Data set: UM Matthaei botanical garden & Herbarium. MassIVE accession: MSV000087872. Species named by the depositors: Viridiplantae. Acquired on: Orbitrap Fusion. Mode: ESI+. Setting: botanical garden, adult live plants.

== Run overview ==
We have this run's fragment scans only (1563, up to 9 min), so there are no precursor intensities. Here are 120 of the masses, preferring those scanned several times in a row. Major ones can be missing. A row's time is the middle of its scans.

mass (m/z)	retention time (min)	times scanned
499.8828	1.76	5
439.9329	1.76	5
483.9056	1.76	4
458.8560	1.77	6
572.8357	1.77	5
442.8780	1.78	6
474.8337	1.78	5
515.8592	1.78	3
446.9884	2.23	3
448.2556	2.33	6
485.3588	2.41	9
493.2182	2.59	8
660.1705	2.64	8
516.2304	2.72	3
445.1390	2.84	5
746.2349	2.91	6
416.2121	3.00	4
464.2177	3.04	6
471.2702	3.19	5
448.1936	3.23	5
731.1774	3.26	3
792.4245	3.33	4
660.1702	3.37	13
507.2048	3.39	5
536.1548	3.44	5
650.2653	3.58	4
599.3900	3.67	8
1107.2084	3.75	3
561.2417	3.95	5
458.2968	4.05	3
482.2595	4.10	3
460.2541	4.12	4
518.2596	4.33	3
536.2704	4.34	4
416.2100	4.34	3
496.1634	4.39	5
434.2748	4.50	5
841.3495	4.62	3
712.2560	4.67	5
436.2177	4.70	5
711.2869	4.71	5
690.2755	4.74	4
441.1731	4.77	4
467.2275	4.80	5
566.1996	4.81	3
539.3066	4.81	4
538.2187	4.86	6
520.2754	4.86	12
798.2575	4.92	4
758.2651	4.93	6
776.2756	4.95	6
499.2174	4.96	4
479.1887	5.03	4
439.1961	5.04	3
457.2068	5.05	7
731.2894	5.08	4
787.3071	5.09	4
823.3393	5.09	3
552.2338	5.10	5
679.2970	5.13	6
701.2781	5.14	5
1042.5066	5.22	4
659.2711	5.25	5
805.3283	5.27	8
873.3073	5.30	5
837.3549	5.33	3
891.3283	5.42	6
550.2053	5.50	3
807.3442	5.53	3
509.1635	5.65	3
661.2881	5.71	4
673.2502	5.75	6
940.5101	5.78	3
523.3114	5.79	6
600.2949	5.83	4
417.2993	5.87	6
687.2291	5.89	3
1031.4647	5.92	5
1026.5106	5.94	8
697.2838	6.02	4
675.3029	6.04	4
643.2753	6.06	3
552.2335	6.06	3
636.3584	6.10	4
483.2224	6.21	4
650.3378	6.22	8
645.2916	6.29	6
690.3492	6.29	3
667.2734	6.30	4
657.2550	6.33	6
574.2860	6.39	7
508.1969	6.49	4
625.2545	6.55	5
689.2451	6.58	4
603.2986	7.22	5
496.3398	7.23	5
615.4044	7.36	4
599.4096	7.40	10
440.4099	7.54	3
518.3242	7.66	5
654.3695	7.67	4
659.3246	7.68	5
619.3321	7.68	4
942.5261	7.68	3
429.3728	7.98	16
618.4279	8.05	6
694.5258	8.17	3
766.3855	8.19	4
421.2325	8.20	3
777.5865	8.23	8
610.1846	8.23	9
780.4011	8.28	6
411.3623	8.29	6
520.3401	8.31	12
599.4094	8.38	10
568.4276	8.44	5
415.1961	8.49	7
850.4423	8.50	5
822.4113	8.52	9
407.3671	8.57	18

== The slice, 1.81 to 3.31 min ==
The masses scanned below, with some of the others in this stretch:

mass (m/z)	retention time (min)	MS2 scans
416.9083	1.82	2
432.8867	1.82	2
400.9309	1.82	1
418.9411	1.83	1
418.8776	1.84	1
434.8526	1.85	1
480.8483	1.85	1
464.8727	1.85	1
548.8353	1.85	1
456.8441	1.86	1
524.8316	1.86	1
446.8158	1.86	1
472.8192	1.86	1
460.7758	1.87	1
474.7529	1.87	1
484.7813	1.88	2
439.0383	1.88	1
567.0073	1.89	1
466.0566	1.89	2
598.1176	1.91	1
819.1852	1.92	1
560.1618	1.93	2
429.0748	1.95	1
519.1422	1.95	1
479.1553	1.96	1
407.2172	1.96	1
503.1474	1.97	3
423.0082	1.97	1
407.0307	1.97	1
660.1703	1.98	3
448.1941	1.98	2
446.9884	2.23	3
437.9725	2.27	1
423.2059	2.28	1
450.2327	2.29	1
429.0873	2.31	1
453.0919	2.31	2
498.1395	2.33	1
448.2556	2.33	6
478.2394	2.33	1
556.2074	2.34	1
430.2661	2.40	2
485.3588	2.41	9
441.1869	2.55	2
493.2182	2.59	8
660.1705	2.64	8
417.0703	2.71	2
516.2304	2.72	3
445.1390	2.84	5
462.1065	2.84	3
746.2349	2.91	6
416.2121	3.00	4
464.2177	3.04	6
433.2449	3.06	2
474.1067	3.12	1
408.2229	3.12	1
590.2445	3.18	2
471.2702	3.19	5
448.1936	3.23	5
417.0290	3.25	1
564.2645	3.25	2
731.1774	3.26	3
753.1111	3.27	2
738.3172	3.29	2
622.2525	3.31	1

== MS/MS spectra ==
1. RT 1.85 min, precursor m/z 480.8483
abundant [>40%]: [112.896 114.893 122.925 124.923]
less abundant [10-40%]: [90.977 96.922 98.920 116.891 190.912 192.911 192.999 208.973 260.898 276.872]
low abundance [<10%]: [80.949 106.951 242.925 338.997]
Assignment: Reads as inorganic or metal-containing ion.

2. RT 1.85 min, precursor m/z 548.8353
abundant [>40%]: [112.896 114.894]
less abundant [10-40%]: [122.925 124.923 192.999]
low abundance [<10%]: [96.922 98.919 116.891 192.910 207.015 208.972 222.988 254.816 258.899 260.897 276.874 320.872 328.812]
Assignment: Reads as inorganic or metal-containing ion.

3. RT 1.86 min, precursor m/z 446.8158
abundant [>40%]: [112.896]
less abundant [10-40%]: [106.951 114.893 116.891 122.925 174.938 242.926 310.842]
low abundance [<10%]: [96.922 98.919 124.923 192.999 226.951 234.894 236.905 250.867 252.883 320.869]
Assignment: Reads as inorganic or metal-containing ion.

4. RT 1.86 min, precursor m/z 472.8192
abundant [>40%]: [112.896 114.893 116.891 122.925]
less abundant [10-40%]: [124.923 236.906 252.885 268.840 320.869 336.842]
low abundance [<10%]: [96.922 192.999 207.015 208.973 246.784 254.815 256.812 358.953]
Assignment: Reads as inorganic or metal-containing ion.

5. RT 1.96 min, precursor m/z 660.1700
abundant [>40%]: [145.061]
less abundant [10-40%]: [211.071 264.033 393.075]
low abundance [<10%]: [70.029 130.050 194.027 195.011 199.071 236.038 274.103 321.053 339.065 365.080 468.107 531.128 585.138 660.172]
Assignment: Ion C26H34N3O15S+, likely [M+H]+ of C26H33N3O15S; structure open. Class: Carboxylic acids and derivatives.
Peak assignments:
  145.061 = C5H9N2O3+
  195.011 = C9H7O3S+
  199.071 = C8H11N2O4+
  211.071 = C9H11N2O4+
  236.038 = C11H10NO3S+
  264.033 = C12H10NO4S+
  274.103 = C10H16N3O6+
  393.075 = C17H17N2O7S+
  468.107 = C19H22N3O9S+
  585.138 = C24H29N2O13S+ (loss of C2H5NO2)
  660.172 = precursor

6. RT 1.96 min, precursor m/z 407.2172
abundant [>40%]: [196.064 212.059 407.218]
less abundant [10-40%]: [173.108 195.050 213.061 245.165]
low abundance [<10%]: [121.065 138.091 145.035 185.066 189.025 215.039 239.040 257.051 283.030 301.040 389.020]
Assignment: Neutral losses: C6H10O5 to 245.165. Fragments with one fitting formula: 173.108 C11H13N2+, 138.091 C8H12NO+, 121.065 C8H9O+. Tentative formulas, best first: C21H31N2O6+, score 0.20.

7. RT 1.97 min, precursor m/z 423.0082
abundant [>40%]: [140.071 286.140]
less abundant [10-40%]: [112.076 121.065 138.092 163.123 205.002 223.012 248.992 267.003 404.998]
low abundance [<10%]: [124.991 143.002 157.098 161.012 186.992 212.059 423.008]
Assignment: Neutral losses: H2O to 404.998. Fragments with one fitting formula: 163.123 C10H15N2+, 157.098 C7H13N2O2+, 140.071 C7H10NO2+, 138.092 C8H12NO+, 121.065 C8H9O+, 112.076 C6H10NO+.

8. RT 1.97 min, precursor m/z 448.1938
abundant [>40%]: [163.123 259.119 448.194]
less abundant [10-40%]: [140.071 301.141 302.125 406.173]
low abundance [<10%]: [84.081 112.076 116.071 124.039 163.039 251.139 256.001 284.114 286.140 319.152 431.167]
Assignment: Ion C19H26N7O6+, likely [M+H]+ of C19H25N7O6; structure open. Class: Carboxylic acids and derivatives. A better scan would help confirm this.
Peak assignments:
  112.076 = C6H10NO+
  116.071 = C5H10NO2+
  140.071 = C7H10NO2+
  163.039 = C9H7O3+
  163.123 = C10H15N2+
  251.139 = C13H19N2O3+
  259.119 = C13H15N4O2+
  286.140 = C12H20N3O5+
  301.141 = C14H17N6O2+
  302.125 = C14H16N5O3+
  319.152 = C14H19N6O3+
  406.173 = C18H24N5O6+ (loss of CH2N2)
  448.194 = precursor
Possible structures for C19H25N7O6 [M+H]+ (probability):
  NC1=NC2NCC(CNc3ccc(C(=O)NC(CCC(=O)O)C(=O)O)cc3)NC2C(=O)N1, p=0.13
  NC1(CNc2ccc(C(=O)NC(CCC(=O)O)C(=O)O)cc2)NC(=O)C2=C(NCCN2)N1, p=0.03
  other, p=0.84

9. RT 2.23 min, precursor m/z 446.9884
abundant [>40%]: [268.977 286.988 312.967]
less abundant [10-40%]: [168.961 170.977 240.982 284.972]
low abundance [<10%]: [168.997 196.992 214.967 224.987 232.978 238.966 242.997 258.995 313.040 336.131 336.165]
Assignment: Reads as inorganic or metal-containing ion.

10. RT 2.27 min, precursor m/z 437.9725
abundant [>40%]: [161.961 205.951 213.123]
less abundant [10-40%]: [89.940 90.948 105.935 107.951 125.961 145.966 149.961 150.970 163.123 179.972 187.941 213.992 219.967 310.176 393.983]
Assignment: Reads as inorganic or metal-containing ion.

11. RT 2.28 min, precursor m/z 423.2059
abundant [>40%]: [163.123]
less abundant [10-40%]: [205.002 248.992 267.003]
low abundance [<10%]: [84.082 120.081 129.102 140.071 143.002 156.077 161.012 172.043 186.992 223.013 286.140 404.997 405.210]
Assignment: Tentative composition C20H31N4O4S+.
Peak assignments:
  140.071 = C7H10NO2+
  156.077 = C6H10N3O2+
  163.123 = C10H15N2+
  186.992 = C4H3N4O3S+
  205.002 = C4H5N4O4S+

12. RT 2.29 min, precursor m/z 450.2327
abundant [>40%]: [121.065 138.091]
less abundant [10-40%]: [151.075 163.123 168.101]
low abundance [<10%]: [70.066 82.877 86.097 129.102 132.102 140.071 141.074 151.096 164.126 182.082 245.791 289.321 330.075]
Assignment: Fragments with one fitting formula: 163.123 C10H15N2+, 138.091 C8H12NO+, 121.065 C8H9O+.

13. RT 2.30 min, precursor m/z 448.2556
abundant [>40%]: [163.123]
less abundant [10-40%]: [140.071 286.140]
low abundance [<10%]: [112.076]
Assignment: Fragments with one fitting formula: 163.123 C10H15N2+, 140.071 C7H10NO2+, 112.076 C6H10NO+. Tentative formulas, best first: C22H34N5O5+, score 0.42.

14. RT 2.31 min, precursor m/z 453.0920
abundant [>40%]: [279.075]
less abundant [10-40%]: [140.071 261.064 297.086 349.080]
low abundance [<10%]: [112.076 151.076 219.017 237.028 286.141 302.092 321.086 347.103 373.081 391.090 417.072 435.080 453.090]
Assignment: Fragments with one fitting formula: 140.071 C7H10NO2+, 112.076 C6H10NO+. Tentative formulas, best first: C14H21N4O11S+, score 0.16.

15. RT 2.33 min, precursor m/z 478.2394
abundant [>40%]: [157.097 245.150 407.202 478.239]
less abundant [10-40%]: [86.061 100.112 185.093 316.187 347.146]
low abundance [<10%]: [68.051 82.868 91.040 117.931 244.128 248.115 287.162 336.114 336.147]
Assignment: Ion C20H36N3O10+, likely [M+H]+ of C20H35N3O10; structure open. Class: Carboxylic acids and derivatives.
Peak assignments:
  86.061 = C4H8NO+
  100.112 = C6H14N+
  157.097 = C7H13N2O2+
  185.093 = C8H13N2O3+
  245.150 = C11H21N2O4+
  316.187 = C14H26N3O5+
  347.146 = C14H23N2O8+
  407.202 = C17H31N2O9+ (loss of C3H5NO)
  478.239 = precursor

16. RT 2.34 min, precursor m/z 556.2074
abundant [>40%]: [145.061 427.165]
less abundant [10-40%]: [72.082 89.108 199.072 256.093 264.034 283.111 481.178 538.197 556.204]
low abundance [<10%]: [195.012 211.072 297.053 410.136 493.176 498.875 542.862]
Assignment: Ion C23H34N5O9S+, likely [M+H]+ of C23H33N5O9S; structure open. Class: Carboxylic acids and derivatives.
Peak assignments:
  72.082 = C4H10N+
  89.108 = C4H13N2+
  145.061 = C5H9N2O3+
  195.012 = C9H7O3S+
  199.072 = C8H11N2O4+
  211.072 = C9H11N2O4+
  256.093 = C10H14N3O5+
  410.136 = C21H20N3O6+
  427.165 = C18H27N4O6S+
  493.176 = C22H29N4O7S+ (loss of CH5NO2)
  538.197 = C23H32N5O8S+ (loss of H2O)
  556.204 = precursor

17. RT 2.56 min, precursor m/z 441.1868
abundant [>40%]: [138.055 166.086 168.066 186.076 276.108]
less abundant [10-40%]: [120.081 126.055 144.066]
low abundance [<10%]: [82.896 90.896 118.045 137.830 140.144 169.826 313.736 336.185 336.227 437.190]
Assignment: Ion C20H29N2O9+, likely [M+H]+ of C20H28N2O9; structure open.
Peak assignments:
  120.081 = C8H10N+
  126.055 = C6H8NO2+
  138.055 = C7H8NO2+
  140.144 = C9H18N+
  144.066 = C6H10NO3+
  166.086 = C9H12NO2+
  168.066 = C8H10NO3+
  186.076 = C8H12NO4+
  276.108 = C11H18NO7+

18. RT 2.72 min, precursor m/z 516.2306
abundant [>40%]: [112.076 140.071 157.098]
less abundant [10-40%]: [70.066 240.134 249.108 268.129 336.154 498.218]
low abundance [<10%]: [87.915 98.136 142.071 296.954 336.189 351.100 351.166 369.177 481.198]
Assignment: Ion C21H34N5O10+, likely [M+H]+ of C21H33N5O10; structure open. Class: Polypeptides.
Peak assignments:
  70.066 = C4H8N+
  112.076 = C6H10NO+
  140.071 = C7H10NO2+
  157.098 = C7H13N2O2+
  240.134 = C11H18N3O3+
  249.108 = C9H17N2O6+
  268.129 = C12H18N3O4+
  336.189 = C12H26N5O6+
  498.218 = C21H32N5O9+ (loss of H2O)
Possible structures for C21H33N5O10 [M+H]+ (probability):
  CC(=O)N1CCCC1C(=O)NC(CCC(N)=O)C(=O)NC(C(=O)NC(CCC(=O)O)C(=O)O)C(C)O (in silico), p=0.19
  other, p=0.81

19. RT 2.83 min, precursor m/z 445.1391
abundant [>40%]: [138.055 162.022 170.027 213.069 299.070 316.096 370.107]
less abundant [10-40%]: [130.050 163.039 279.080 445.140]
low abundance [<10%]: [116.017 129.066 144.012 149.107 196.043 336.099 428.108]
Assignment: Ion C17H25N4O8S+, likely [M+H]+ of C17H24N4O8S; structure open. Class: Carboxylic acids and derivatives.
Peak assignments:
  116.017 = C4H6NOS+
  129.066 = C5H9N2O2+
  130.050 = C5H8NO3+
  138.055 = C7H8NO2+
  144.012 = C5H6NO2S+
  149.107 = C9H13N2+
  162.022 = C5H8NO3S+
  163.039 = C9H7O3+
  170.027 = C7H8NO2S+
  196.043 = C9H10NO2S+
  279.080 = C13H15N2O3S+
  299.070 = C12H15N2O5S+
  316.096 = C12H18N3O5S+
  370.107 = C15H20N3O6S+ (loss of C2H5NO2)
  445.140 = precursor
Possible structures for C17H24N4O8S [M+H]+ (probability):
  NC(CCC(=O)NC(CSCCCN1C(=O)C=CC1=O)C(=O)NCC(=O)O)C(=O)O (in silico), p=0.15
  CC1=CC(=O)N(CCSCC(NC(=O)CCC(N)C(=O)O)C(=O)NCC(=O)O)C1=O (in silico), p=0.03
  other, p=0.82

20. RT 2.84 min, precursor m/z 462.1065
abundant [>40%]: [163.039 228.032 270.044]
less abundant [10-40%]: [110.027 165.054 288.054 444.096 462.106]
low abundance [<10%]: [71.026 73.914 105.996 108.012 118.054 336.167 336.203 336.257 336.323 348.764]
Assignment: Ion C18H24NO11S+, likely [M+H]+ of C18H23NO11S; structure open.
Peak assignments:
  105.996 = C2H4NO2S+
  108.012 = C2H6NO2S+
  110.027 = C2H8NO2S+
  163.039 = C9H7O3+
  165.054 = C9H9O3+
  228.032 = C9H10NO4S+
  270.044 = C11H12NO5S+
  288.054 = C11H14NO6S+
  444.096 = C18H22NO10S+ (loss of H2O)
  462.106 = precursor

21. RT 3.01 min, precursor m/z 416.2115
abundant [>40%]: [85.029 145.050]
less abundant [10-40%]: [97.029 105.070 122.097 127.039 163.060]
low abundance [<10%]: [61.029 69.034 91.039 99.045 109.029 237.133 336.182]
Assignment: The ion is C16H34NO11+.
Peak assignments:
  85.029 = C4H5O2+
  91.039 = C3H7O3+
  97.029 = C5H5O2+
  105.070 = C8H9+
  109.029 = C6H5O2+
  127.039 = C6H7O3+
  145.050 = C6H9O4+
  163.060 = C6H11O5+

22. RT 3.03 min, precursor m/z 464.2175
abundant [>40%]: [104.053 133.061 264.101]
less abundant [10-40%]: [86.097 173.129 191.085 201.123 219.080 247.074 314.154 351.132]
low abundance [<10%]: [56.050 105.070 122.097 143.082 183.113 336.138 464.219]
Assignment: Ion C18H34N5O7S+, likely [M+H]+ of C18H33N5O7S; structure open. Class: Polypeptides.
Peak assignments:
  56.050 = C3H6N+
  86.097 = C5H12N+
  104.053 = C4H10NS+
  122.097 = C8H12N+
  133.061 = C4H9N2O3+
  143.082 = C6H11N2O2+
  173.129 = C8H17N2O2+
  183.113 = C9H15N2O2+
  201.123 = C9H17N2O3+
  264.101 = C9H18N3O4S+
  314.154 = C14H24N3O3S+
  351.132 = C12H23N4O6S+
  464.219 = precursor
Possible structures for C18H33N5O7S [M+H]+ (probability):
  CCC(C)C(N)C(=O)NC(CO)C(=O)NC(CCSC)C(=O)NC(CC(N)=O)C(=O)O (in silico), p=0.13
  other, p=0.87

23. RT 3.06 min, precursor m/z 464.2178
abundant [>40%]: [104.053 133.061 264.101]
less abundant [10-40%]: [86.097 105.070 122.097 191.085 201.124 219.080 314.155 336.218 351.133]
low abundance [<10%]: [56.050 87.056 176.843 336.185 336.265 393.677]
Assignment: Ion C18H34N5O7S+, likely [M+H]+ of C18H33N5O7S; structure open. Class: Polypeptides.
Peak assignments:
  56.050 = C3H6N+
  86.097 = C5H12N+
  87.056 = C3H7N2O+
  104.053 = C4H10NS+
  105.070 = C8H9+
  122.097 = C8H12N+
  133.061 = C4H9N2O3+
  201.124 = C9H17N2O3+
  264.101 = C9H18N3O4S+
  351.133 = C12H23N4O6S+
Possible structures for C18H33N5O7S [M+H]+ (probability):
  CCC(C)C(N)C(=O)NC(CO)C(=O)NC(CCSC)C(=O)NC(CC(N)=O)C(=O)O (in silico), p=0.13
  other, p=0.87

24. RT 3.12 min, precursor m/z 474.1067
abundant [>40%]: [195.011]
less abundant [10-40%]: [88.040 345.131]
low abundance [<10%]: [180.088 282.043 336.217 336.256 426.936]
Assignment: Fragments with one fitting formula: 88.040 C3H6NO2+. Tentative formulas, best first: C23H25ClN3O2S2+, score 0.10.

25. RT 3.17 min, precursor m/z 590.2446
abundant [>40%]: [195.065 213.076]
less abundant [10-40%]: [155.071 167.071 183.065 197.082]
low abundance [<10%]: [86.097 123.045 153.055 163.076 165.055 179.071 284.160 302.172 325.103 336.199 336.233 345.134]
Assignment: Ion C26H40NO14+, likely [M+NH4]+ of C26H36O14; structure open.
Peak assignments:
  123.045 = C7H7O2+
  153.055 = C8H9O3+
  155.071 = C8H11O3+
  163.076 = C10H11O2+
  165.055 = C9H9O3+
  167.071 = C9H11O3+
  179.071 = C10H11O3+
  183.065 = C9H11O4+
  195.065 = C10H11O4+
  197.082 = C10H13O4+
  213.076 = C10H13O5+
  336.233 = C23H30NO+

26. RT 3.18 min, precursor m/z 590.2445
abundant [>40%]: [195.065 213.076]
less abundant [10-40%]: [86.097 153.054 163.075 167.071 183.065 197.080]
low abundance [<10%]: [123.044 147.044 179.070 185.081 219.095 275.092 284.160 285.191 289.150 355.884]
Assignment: Ion C26H40NO14+, likely [M+NH4]+ of C26H36O14; structure open. Class: Lignan glycosides.
Peak assignments:
  123.044 = C7H7O2+
  147.044 = C9H7O2+
  153.054 = C8H9O3+
  163.075 = C10H11O2+
  167.071 = C9H11O3+
  179.070 = C10H11O3+
  183.065 = C9H11O4+
  185.081 = C9H13O4+
  195.065 = C10H11O4+
  197.080 = C10H13O4+
  213.076 = C10H13O5+
  275.092 = C15H15O5+

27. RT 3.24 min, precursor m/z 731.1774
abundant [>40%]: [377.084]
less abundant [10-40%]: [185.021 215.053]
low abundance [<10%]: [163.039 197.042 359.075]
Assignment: The ion is C32H36NaO18+. Class: Organooxygen compounds.
Peak assignments:
  163.039 = C9H7O3+
  185.021 = C9H6NaO3+
  215.053 = C7H12NaO6+
  359.075 = C16H16NaO8+
  377.084 = C16H18NaO9+

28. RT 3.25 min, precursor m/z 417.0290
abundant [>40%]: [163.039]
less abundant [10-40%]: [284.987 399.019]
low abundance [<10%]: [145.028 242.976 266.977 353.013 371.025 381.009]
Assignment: Neutral losses: H2O to 399.019, C5H8O4 to 284.987. Tentative formulas, best first: C15H18BrN2O7+, score 0.74. If right, neutral C15H17BrN2O7, [M+H]+. If C15H18BrN2O7+: peaks explained: 399.019 C15H16BrN2O6+, 353.013 C14H14BrN2O4+, 284.987 C10H10BrN2O3+, 266.977 C10H8BrN2O2+, 163.039 C9H7O3+.

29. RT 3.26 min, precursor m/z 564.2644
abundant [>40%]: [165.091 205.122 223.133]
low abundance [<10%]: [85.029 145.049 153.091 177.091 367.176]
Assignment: Ion C25H42NO13+, likely [M+NH4]+ of C25H38O13; structure open.
Peak assignments:
  153.091 = C9H13O2+
  165.091 = C10H13O2+
  205.122 = C13H17O2+
  223.133 = C13H19O3+
  367.176 = C19H27O7+

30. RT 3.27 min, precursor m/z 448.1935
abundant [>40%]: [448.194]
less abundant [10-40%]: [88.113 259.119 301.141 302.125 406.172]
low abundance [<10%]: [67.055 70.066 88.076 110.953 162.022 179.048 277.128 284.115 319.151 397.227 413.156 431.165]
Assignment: Ion C19H26N7O6+, likely [M+H]+ of C19H25N7O6; structure open. Class: Carboxylic acids and derivatives.
Peak assignments:
  88.076 = C4H10NO+
  88.113 = C5H14N+
  259.119 = C13H15N4O2+
  284.115 = C14H14N5O2+
  302.125 = C14H16N5O3+
  319.151 = C14H19N6O3+
  406.172 = C18H24N5O6+ (loss of CH2N2)
  448.194 = precursor
Possible structures for C19H25N7O6 [M+H]+ (probability):
  NC1=NC2NCC(CNc3ccc(C(=O)NC(CCC(=O)O)C(=O)O)cc3)NC2C(=O)N1, p=0.12
  NC1(CNc2ccc(C(=O)NC(CCC(=O)O)C(=O)O)cc2)NC(=O)C2=C(NCCN2)N1, p=0.03
  other, p=0.85

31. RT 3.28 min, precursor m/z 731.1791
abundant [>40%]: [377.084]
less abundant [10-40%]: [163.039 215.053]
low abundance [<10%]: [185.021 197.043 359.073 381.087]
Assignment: The ion is C32H36NaO18+. Class: Organooxygen compounds.
Peak assignments:
  163.039 = C9H7O3+
  185.021 = C9H6NaO3+
  215.053 = C7H12NaO6+
  377.084 = C16H18NaO9+
  381.087 = C10H21O15+

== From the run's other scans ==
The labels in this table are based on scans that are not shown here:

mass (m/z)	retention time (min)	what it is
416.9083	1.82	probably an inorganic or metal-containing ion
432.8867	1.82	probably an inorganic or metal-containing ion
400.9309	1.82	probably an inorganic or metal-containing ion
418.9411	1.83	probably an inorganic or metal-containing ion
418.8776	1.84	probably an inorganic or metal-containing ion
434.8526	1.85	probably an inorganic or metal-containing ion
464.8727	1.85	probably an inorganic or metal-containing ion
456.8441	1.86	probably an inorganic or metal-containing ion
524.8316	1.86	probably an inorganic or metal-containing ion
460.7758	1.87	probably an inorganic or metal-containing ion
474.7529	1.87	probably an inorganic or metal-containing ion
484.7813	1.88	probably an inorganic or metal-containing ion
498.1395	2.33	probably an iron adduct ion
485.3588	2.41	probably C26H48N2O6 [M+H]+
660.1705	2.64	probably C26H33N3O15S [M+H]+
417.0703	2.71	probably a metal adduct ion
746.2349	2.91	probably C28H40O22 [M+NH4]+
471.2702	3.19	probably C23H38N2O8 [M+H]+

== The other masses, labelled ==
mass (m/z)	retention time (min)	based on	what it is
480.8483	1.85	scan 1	probably an inorganic or metal-containing ion
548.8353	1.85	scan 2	probably an inorganic or metal-containing ion
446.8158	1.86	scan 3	probably an inorganic or metal-containing ion
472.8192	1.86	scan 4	probably an inorganic or metal-containing ion
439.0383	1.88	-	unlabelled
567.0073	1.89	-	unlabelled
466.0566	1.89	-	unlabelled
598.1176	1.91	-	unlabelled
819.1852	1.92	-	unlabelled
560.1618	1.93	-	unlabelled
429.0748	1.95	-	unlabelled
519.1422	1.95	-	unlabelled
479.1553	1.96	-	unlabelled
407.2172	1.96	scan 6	unlabelled
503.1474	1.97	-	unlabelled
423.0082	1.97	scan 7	unlabelled
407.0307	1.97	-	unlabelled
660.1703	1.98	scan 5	probably C26H33N3O15S [M+H]+
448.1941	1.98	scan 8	probably C19H25N7O6 [M+H]+
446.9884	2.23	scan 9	probably an inorganic or metal-containing ion
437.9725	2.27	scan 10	probably an inorganic or metal-containing ion
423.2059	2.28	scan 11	tentatively C20H31N4O4S+
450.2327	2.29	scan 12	unlabelled
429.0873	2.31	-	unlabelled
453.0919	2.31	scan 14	unlabelled
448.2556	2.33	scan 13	unlabelled
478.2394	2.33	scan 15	probably C20H35N3O10 [M+H]+
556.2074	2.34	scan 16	probably C23H33N5O9S [M+H]+
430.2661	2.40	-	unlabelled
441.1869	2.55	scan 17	probably C20H28N2O9 [M+H]+
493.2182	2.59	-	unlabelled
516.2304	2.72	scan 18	probably C21H33N5O10 [M+H]+
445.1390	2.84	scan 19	probably C17H24N4O8S [M+H]+
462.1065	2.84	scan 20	probably C18H23NO11S [M+H]+
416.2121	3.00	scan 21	C16H34NO11+
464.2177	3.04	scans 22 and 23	probably C18H33N5O7S [M+H]+
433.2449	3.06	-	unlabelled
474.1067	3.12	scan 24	unlabelled
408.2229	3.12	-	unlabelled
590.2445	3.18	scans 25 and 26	probably C26H36O14 [M+NH4]+
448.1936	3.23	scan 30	probably C19H25N7O6 [M+H]+
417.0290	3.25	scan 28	unlabelled
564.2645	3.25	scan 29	probably C25H38O13 [M+NH4]+
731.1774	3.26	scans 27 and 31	C32H36NaO18+
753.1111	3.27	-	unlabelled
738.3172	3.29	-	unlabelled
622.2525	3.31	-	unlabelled